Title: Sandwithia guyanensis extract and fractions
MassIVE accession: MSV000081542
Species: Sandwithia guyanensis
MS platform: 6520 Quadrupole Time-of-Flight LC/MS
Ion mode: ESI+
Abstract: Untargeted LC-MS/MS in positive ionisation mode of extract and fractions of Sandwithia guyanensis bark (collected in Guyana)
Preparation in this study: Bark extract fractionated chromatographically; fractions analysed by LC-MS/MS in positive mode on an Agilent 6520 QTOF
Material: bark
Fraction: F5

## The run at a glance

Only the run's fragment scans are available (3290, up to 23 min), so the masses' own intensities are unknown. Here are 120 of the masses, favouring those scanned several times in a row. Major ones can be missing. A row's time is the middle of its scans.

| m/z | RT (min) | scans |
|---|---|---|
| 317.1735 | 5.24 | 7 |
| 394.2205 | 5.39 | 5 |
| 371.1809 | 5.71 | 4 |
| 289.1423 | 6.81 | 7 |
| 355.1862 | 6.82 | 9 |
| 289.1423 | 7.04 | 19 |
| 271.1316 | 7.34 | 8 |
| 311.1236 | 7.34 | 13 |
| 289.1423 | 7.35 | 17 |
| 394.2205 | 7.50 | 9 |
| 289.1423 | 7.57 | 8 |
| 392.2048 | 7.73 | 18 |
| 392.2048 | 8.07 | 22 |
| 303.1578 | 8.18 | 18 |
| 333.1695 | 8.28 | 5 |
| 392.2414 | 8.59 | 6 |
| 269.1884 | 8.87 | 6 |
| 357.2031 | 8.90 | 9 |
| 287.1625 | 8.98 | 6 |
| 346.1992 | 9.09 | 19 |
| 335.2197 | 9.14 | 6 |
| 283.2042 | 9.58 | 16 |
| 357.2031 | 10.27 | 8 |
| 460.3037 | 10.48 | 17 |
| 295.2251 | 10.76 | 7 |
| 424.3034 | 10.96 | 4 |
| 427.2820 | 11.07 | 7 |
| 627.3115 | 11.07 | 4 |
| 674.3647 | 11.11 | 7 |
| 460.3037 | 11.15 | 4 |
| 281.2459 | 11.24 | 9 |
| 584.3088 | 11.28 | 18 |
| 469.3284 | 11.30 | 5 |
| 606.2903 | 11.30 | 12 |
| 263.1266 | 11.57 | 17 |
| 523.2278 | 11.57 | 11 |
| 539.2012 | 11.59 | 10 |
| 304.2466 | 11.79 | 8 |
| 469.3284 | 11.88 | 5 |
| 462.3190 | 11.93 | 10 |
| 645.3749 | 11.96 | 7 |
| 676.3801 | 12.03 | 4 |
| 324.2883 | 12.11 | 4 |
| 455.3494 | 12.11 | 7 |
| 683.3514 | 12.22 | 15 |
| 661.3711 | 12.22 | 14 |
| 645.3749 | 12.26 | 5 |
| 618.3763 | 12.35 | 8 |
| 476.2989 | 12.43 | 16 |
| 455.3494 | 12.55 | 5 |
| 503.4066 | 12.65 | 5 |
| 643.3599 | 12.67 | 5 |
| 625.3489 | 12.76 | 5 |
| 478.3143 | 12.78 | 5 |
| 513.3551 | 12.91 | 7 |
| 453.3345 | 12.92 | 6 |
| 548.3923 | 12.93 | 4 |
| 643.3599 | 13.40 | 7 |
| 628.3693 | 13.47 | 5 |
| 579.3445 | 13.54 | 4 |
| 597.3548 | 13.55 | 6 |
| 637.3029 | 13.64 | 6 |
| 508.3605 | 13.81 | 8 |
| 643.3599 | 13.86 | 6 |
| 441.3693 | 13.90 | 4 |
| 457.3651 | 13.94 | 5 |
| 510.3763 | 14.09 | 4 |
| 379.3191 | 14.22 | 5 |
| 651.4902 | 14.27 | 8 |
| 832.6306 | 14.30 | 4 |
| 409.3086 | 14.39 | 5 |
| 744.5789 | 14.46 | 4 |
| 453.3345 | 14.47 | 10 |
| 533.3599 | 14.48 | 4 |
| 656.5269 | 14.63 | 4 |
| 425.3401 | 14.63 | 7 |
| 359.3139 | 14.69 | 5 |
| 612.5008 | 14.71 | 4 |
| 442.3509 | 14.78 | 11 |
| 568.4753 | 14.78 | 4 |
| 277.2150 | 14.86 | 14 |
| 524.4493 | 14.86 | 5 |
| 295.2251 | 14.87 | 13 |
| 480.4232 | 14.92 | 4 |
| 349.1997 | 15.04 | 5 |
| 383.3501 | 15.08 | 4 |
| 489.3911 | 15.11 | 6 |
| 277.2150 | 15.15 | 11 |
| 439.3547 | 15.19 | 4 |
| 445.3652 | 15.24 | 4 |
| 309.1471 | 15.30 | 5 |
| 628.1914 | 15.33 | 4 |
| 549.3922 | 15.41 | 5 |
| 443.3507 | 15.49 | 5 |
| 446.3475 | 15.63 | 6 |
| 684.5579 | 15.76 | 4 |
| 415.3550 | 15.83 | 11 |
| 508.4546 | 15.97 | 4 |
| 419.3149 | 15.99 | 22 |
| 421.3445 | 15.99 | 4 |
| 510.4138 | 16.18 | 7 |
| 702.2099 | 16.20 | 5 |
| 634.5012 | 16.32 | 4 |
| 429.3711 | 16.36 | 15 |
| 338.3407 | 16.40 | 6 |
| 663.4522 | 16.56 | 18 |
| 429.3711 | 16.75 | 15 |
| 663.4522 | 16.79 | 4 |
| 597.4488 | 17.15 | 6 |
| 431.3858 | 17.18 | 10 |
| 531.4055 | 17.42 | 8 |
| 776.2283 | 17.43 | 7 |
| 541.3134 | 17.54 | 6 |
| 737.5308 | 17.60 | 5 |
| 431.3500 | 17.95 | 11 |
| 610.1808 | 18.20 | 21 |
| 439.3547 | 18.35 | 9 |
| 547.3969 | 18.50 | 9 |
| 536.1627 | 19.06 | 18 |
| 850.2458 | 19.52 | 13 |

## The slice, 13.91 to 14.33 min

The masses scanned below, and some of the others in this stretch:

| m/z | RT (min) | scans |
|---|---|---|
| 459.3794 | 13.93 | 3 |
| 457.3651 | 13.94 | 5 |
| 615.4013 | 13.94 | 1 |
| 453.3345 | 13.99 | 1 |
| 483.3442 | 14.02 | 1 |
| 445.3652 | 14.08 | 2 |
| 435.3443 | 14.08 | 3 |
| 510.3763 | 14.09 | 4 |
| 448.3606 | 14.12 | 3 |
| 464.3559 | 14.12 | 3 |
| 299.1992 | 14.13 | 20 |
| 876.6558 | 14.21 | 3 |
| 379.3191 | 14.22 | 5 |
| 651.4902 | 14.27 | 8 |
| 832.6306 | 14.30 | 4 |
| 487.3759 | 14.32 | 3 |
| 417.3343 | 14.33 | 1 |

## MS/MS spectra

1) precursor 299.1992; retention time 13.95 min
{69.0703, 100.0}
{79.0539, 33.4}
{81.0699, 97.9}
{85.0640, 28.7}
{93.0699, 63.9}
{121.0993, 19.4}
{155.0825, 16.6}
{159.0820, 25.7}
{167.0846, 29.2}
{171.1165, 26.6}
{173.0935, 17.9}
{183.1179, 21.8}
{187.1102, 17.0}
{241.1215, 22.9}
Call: Ion formula C20H27O2+; adduct and structure open.
Fragment ions: 69.0703 = C5H9+ | 79.0539 = C6H7+ | 81.0699 = C6H9+ | 85.0640 = C5H9O+ | 93.0699 = C7H9+ | 171.1165 = C13H15+ loss of C7H12O2 | 241.1215 = C16H17O2+ loss of C4H10

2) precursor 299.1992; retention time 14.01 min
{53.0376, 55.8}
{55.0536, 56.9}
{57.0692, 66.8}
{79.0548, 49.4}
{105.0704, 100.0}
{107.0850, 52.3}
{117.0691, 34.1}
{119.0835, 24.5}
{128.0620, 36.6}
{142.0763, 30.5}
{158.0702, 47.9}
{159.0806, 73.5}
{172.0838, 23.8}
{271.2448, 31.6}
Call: Ion formula C20H27O2+; adduct and structure open.
Fragment ions: 53.0376 = C4H5+ | 55.0536 = C4H7+ | 57.0692 = C4H9+ | 79.0548 = C6H7+ | 105.0704 = C8H9+ loss of C12H18O2 | 107.0850 = C8H11+ loss of C12H16O2 | 117.0691 = C9H9+ loss of C11H18O2 | 128.0620 = C10H8+• | 159.0806 = C11H11O+ loss of C9H16O

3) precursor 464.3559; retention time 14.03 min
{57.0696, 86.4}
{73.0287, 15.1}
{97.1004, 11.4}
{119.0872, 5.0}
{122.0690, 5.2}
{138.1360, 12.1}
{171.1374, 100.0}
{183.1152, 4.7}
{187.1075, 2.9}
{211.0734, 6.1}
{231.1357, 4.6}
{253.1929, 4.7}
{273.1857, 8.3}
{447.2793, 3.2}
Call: Likely Tetraethylene glycol di(2-ethylhexanoate), CCCCC(CC)C(=O)OCCOCCOCCOCCOC(=O)C(CC)CCCC (C24H46O7, [M+NH4]+). A better scan would help confirm this.
Fragment ions: 57.0696 = C4H9+ | 73.0287 = C3H5O2+ | 97.1004 = C7H13+ | 171.1374 = C10H19O2+
Possible structures for C24H46O7 [M+NH4]+ (probability): Tetraethylene glycol di(2-ethylhexanoate), CCCCC(CC)C(=O)OCCOCCOCCOCCOC(=O)C(CC)CCCC, p=70% | something else, p=30%

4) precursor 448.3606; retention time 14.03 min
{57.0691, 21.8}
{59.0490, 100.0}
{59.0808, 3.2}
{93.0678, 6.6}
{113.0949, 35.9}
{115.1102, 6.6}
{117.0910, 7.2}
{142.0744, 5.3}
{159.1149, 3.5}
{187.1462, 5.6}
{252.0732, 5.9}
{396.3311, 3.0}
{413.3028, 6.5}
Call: Small ions: 117.0910 C6H13O2+, 59.0490 C3H7O+. No formula scored well. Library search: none.

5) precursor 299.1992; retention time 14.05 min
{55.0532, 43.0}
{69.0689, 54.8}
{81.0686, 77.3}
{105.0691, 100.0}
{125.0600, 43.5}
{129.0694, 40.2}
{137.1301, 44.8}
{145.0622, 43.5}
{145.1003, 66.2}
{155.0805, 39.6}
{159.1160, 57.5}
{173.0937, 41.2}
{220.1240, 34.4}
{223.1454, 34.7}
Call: Ion formula C20H27O2+; adduct and structure open.

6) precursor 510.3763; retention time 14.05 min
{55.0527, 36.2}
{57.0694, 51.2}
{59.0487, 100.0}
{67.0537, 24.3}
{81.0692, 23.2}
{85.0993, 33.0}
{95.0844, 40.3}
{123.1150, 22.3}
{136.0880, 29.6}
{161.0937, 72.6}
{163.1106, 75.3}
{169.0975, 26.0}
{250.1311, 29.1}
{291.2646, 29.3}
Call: Small ions: 169.0975 C8H13N2O2+, 67.0537 C5H7+, 59.0487 C3H7O+, 57.0694 C4H9+. No formula scored well. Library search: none.

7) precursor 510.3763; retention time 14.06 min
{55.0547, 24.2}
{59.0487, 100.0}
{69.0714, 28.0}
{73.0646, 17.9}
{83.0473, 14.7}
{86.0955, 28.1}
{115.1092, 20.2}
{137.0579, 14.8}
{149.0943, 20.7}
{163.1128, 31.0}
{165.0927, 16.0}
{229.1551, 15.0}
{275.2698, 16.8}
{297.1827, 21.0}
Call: Best ion formula, uncertain: C29H52NO6+. Some main peaks are unassigned, so the spectrum may be mixed.

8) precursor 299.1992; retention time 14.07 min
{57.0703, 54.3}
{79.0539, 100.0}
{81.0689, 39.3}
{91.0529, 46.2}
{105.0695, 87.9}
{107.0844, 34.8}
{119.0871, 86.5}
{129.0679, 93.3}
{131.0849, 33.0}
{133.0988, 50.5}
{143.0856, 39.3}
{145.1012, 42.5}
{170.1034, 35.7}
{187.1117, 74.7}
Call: Ion formula C20H27O2+; adduct and structure open.

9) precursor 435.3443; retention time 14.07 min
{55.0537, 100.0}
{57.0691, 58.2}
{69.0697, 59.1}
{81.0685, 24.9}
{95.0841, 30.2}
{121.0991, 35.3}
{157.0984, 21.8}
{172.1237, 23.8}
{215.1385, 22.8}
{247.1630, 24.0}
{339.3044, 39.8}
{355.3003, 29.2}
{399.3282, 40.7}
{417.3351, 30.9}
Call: Ion formula C27H47O4+; adduct and structure open.

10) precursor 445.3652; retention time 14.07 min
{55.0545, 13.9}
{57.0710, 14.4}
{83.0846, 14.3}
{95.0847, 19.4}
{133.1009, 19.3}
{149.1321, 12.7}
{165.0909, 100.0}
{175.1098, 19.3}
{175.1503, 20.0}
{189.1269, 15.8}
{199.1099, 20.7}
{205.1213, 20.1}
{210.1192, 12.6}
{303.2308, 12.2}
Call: Ion formula C29H49O3+; adduct and structure open. Class: Prenol lipids.
Fragment ions: 55.0545 = C4H7+ | 83.0846 = C6H11+ | 95.0847 = C7H11+ | 133.1009 = C10H13+ | 149.1321 = C11H17+ | 165.0909 = C10H13O2+ | 189.1269 = C13H17O+ | 303.2308 = C20H31O2+ loss of C9H18O
Possible structures for C29H48O3 [M+H]+ (probability): CC(=O)Oc1c(C)c(C)c2c(c1C)CCC(C)(CCCCCCCCCCCC(C)C)O2, p=9% | Cc1c(C)c2c(c(C)c1O)CC(=O)C(C)(CCCC(C)CCCC(C)CCCC(C)C)O2, p=7% | something else, p=84%

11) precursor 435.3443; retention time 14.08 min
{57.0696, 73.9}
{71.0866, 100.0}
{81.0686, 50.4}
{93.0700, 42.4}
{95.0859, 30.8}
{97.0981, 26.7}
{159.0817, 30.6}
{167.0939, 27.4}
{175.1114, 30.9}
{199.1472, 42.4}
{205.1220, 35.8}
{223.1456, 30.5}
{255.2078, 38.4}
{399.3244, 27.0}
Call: Best ion formula, uncertain: C27H47O4+. A better scan would help confirm this.

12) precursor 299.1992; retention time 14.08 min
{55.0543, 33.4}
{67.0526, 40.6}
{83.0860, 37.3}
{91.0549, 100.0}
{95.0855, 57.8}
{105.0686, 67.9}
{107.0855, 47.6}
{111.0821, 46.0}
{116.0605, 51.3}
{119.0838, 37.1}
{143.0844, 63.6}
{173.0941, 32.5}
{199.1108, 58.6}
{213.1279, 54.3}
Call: Ion formula C20H27O2+; adduct and structure open.

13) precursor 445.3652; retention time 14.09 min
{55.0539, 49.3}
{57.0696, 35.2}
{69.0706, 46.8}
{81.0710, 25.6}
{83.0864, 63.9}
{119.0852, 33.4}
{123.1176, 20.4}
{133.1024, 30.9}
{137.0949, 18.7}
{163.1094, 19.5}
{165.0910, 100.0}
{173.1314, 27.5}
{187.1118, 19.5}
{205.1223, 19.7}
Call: Likely formula C29H48O3 ([M+H]+, ion C29H49O3+).
Fragment ions: 55.0539 = C4H7+ | 57.0696 = C4H9+ | 69.0706 = C5H9+ | 83.0864 = C6H11+ | 119.0852 = C9H11+ | 123.1176 = C9H15+ | 165.0910 = C10H13O2+ | 187.1118 = C13H15O+ | 205.1223 = C13H17O2+

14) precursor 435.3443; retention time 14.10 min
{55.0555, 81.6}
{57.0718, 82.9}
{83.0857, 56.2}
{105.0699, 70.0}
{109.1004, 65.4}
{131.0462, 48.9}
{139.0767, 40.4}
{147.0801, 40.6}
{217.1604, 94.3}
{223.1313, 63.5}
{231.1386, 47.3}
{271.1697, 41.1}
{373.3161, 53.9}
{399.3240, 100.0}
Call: Best ion formula, uncertain: C27H47O4+.

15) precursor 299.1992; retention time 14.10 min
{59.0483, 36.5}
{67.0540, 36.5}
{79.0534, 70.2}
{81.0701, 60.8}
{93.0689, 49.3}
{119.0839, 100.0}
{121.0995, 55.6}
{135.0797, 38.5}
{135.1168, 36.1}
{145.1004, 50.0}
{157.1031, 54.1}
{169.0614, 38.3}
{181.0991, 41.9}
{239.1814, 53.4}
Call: Ion formula C20H27O2+; adduct and structure open.

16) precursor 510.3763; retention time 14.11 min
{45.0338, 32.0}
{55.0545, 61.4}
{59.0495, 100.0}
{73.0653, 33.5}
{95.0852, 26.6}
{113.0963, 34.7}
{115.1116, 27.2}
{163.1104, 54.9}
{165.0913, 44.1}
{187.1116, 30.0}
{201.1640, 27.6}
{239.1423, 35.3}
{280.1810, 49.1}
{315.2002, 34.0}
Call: Best ion formula, uncertain: C29H52NO6+.
Fragment ions: 45.0338 = C2H5O+ | 55.0545 = C4H7+ | 59.0495 = C3H7O+ | 73.0653 = C4H9O+ | 95.0852 = C7H11+ | 113.0963 = C7H13O+ | 115.1116 = C7H15O+ | 165.0913 = C10H13O2+ | 187.1116 = C13H15O+ | 201.1640 = C15H21+ | 239.1423 = C17H19O+ | 280.1810 = C20H24O+•

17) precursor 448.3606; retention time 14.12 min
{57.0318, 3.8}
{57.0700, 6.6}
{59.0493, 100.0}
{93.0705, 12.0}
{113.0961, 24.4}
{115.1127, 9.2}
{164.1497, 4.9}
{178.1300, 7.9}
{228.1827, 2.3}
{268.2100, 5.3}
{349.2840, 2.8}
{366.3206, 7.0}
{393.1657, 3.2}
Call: Tentative formulas, best first: C24H50NO6+ 0.56. Top candidate: [M+NH4]+ of C24H46O6. Under C24H50NO6+: fragments: 115.1127 C7H15O+, 113.0961 C7H13O+, 93.0705 C7H9+, 59.0493 C3H7O+, 57.0700 C4H9+. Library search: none.

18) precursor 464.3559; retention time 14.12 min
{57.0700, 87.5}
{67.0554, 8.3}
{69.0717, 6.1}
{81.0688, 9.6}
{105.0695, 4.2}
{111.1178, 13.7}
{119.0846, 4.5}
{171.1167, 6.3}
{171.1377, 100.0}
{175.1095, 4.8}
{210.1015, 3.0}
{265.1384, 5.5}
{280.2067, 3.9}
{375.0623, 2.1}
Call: Likely Tetraethylene glycol di(2-ethylhexanoate), CCCCC(CC)C(=O)OCCOCCOCCOCCOC(=O)C(CC)CCCC (C24H46O7, [M+NH4]+). A better scan would help confirm this.
Fragment ions: 57.0700 = C4H9+ | 105.0695 = C8H9+ | 111.1178 = C8H15+ | 171.1167 = C13H15+ | 171.1377 = C10H19O2+
Possible structures for C24H46O7 [M+NH4]+ (probability): Tetraethylene glycol di(2-ethylhexanoate), CCCCC(CC)C(=O)OCCOCCOCCOCCOC(=O)C(CC)CCCC, p=70% | something else, p=30%

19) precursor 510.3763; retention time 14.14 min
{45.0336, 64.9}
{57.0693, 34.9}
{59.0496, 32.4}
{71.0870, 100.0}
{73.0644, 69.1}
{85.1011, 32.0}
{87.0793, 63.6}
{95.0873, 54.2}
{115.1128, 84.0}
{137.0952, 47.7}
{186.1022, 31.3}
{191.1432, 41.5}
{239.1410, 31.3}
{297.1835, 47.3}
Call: Small ions: 85.1011 C6H13+, 59.0496 C3H7O+, 57.0693 C4H9+, 45.0336 C2H5O+. No formula scored well. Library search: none.

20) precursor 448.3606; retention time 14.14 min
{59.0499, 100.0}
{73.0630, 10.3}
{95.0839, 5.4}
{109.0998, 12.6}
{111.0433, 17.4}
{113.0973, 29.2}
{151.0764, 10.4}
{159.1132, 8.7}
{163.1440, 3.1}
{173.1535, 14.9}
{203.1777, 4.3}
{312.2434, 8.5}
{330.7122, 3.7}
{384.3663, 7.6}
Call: Small ions: 159.1132 C7H15N2O2+, 59.0499 C3H7O+. Tentative formulas, best first: C24H50NO6+ 0.09. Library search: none.

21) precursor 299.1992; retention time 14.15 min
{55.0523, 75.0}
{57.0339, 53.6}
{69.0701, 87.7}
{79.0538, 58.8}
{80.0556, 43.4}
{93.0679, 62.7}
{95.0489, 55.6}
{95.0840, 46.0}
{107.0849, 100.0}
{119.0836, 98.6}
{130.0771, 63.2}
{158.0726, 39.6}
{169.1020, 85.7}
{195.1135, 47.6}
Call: Ion formula C20H27O2+; adduct and structure open. Some main peaks are unassigned, so the spectrum may be mixed.

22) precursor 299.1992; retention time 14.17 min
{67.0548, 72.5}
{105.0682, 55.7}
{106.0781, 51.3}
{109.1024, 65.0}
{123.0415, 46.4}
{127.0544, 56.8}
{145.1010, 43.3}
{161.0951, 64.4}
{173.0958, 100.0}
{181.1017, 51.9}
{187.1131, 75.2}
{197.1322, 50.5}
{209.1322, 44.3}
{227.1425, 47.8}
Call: Ion formula C20H27O2+; adduct and structure open.

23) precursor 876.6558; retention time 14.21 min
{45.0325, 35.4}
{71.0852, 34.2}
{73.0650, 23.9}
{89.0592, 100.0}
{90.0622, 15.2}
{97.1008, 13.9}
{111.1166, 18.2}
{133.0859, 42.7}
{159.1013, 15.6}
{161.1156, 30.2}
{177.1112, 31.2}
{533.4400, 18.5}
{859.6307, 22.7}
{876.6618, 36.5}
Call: [M+NH4]+ of C44H90O15; a weak lead is CCCCCCCCCCCCCCCCOCCOCCOCCOCCOCCOCCOCCOCCOCCOCCOCCOCCOCCOCCO or something close to it. Class: Organooxygen compounds. A better scan would help confirm this.
Fragment ions: 45.0325 = C2H5O+ | 71.0852 = C5H11+ | 73.0650 = C4H9O+ | 89.0592 = C4H9O2+ | 97.1008 = C7H13+ | 111.1166 = C8H15+ | 133.0859 = C6H13O3+ | 159.1013 = C8H15O3+ | 177.1112 = C8H17O4+ | 876.6618 = precursor
Possible structures for C44H90O15 [M+NH4]+ (probability): CCCCCCCCCCCCCCCCOCCOCCOCCOCCOCCOCCOCCOCCOCCOCCOCCOCCOCCOCCO, p=34% | something else, p=66%

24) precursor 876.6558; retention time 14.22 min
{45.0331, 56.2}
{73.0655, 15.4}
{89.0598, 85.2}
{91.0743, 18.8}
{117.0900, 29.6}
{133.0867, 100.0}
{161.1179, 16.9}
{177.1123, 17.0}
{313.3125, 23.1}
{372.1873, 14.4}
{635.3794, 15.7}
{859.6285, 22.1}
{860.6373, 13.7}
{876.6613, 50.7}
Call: [M+NH4]+ of C44H90O15; a weak lead is CCCCCCCCCCCCCCCCOCCOCCOCCOCCOCCOCCOCCOCCOCCOCCOCCOCCOCCOCCO or something close to it. Class: Organooxygen compounds.
Fragment ions: 45.0331 = C2H5O+ | 73.0655 = C4H9O+ | 89.0598 = C4H9O2+ | 133.0867 = C6H13O3+ | 161.1179 = C8H17O3+ | 177.1123 = C8H17O4+ | 372.1873 = C14H30NO10+ | 876.6613 = precursor
Possible structures for C44H90O15 [M+NH4]+ (probability): CCCCCCCCCCCCCCCCOCCOCCOCCOCCOCCOCCOCCOCCOCCOCCOCCOCCOCCOCCO, p=27% | something else, p=73%

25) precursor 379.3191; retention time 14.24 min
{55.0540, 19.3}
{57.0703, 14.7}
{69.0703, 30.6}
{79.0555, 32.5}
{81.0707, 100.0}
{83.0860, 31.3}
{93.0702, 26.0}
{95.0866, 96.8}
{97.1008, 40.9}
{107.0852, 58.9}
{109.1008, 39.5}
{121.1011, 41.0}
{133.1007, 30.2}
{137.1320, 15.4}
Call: Ion formula C24H43O3+; adduct and structure open.
Fragment ions: 55.0540 = C4H7+ | 57.0703 = C4H9+ | 69.0703 = C5H9+ | 81.0707 = C6H9+ | 83.0860 = C6H11+ | 93.0702 = C7H9+ | 95.0866 = C7H11+ | 97.1008 = C7H13+ | 107.0852 = C8H11+ | 109.1008 = C8H13+ | 133.1007 = C10H13+ | 137.1320 = C10H17+

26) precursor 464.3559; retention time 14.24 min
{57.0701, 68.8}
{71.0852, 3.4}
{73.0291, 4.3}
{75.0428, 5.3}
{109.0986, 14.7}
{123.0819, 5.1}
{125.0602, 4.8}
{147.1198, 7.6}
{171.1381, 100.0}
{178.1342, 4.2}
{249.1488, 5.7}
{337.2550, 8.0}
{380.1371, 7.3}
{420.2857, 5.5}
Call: Likely Tetraethylene glycol di(2-ethylhexanoate), CCCCC(CC)C(=O)OCCOCCOCCOCCOC(=O)C(CC)CCCC (C24H46O7, [M+NH4]+). A better scan would help confirm this.
Fragment ions: 57.0701 = C4H9+ | 73.0291 = C3H5O2+ | 125.0602 = C7H9O2+ | 171.1381 = C10H19O2+ | 249.1488 = C15H21O3+
Possible structures for C24H46O7 [M+NH4]+ (probability): Tetraethylene glycol di(2-ethylhexanoate), CCCCC(CC)C(=O)OCCOCCOCCOCCOC(=O)C(CC)CCCC, p=70% | something else, p=30%

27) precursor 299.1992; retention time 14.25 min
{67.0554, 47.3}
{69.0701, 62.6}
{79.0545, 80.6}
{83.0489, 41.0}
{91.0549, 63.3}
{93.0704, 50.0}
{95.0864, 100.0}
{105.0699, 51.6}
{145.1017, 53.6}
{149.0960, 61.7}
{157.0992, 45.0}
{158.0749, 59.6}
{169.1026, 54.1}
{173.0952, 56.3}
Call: Ion formula C20H27O2+; adduct and structure open.
Fragment ions: 69.0701 = C5H9+ | 79.0545 = C6H7+ | 83.0489 = C5H7O+ | 91.0549 = C7H7+ | 93.0704 = C7H9+ | 95.0864 = C7H11+ | 105.0699 = C8H9+ loss of C12H18O2 | 145.1017 = C11H13+ loss of C9H14O2 | 149.0960 = C10H13O+ loss of C10H14O | 173.0952 = C12H13O+ loss of C8H14O

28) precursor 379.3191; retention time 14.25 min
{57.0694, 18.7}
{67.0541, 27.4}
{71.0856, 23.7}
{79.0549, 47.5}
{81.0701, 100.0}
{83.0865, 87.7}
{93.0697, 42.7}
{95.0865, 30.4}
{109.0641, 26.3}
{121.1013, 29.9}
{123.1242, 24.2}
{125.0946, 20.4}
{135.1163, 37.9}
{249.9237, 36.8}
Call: Ion formula C24H43O3+; adduct and structure open.
Fragment ions: 57.0694 = C4H9+ | 67.0541 = C5H7+ | 71.0856 = C5H11+ | 79.0549 = C6H7+ | 81.0701 = C6H9+ | 83.0865 = C6H11+ | 93.0697 = C7H9+ | 95.0865 = C7H11+ | 109.0641 = C7H9O+ | 135.1163 = C10H15+

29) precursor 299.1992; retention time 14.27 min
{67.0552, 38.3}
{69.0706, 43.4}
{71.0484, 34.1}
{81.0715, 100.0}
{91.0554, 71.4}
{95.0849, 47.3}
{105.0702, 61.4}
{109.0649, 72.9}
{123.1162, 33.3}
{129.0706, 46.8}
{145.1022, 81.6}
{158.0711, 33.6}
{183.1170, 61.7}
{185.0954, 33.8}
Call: Ion formula C20H27O2+; adduct and structure open.
Fragment ions: 67.0552 = C5H7+ | 69.0706 = C5H9+ | 71.0484 = C4H7O+ | 95.0849 = C7H11+ | 105.0702 = C8H9+ loss of C12H18O2 | 109.0649 = C7H9O+ loss of C13H18O | 123.1162 = C9H15+ loss of C11H12O2 | 129.0706 = C10H9+ loss of C10H18O2 | 145.1022 = C11H13+ loss of C9H14O2 | 183.1170 = C14H15+ loss of C6H12O2 | 185.0954 = C13H13O+ loss of C7H14O
Possible structures for C20H26O2 [M+H]+ (probability): norethindrone, C#CC1(O)CCC2C3CC=C4CC(=O)CCC4C3CCC21C, p=13% | Norethynodrel, C#CC1(O)CCC2C3CCC4=C(CCC(=O)C4)C3CCC21C, p=9% | C#CC1(O)CC2C3CCC4=CC(=O)CCC4C3CCC2(C)C1, p=6% | C#CC12CCC3C4CCC(=O)C=C4CCC3C1CCC2(C)O, p=6% | something else, p=66%

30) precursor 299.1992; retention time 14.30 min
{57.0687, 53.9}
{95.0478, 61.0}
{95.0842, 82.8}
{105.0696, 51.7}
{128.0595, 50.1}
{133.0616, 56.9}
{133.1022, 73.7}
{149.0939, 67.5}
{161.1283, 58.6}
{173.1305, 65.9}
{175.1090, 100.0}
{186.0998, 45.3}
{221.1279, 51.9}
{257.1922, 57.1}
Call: Best ion formula, uncertain: C20H27O2+. Some main peaks are unassigned, so the spectrum may be mixed.

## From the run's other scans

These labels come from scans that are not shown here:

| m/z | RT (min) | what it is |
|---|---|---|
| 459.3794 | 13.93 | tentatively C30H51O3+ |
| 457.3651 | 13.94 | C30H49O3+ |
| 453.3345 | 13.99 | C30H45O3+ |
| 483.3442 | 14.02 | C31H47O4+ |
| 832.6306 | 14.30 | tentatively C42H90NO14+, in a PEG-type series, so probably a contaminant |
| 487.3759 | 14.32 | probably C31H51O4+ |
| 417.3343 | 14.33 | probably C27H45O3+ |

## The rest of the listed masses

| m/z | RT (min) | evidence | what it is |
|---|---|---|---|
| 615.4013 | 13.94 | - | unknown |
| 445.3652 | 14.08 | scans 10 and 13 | probably C29H48O3 [M+H]+ |
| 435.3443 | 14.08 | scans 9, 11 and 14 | probably C27H47O4+ |
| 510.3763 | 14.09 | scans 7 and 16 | tentatively C29H52NO6+ (the spectrum may be mixed) |
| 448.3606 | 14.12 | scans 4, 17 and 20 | unknown |
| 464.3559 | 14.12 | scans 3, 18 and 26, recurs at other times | likely Tetraethylene glycol di(2-ethylhexanoate), C24H46O7 [M+NH4]+, usually a lab contaminant (perhaps background, or a peak's tail) |
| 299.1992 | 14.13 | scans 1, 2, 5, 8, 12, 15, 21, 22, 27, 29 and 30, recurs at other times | C20H27O2+ (perhaps background, or a peak's tail) |
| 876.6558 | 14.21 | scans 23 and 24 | tentatively CCCCCCCCCCCCCCCCOCCOCCOCCOCCOCCOCCOCCOCCOCCOCCOCCOCCOCCOCCO or an isomer, C44H90O15 [M+NH4]+, usually a lab contaminant |
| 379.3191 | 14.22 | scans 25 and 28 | C24H43O3+ |
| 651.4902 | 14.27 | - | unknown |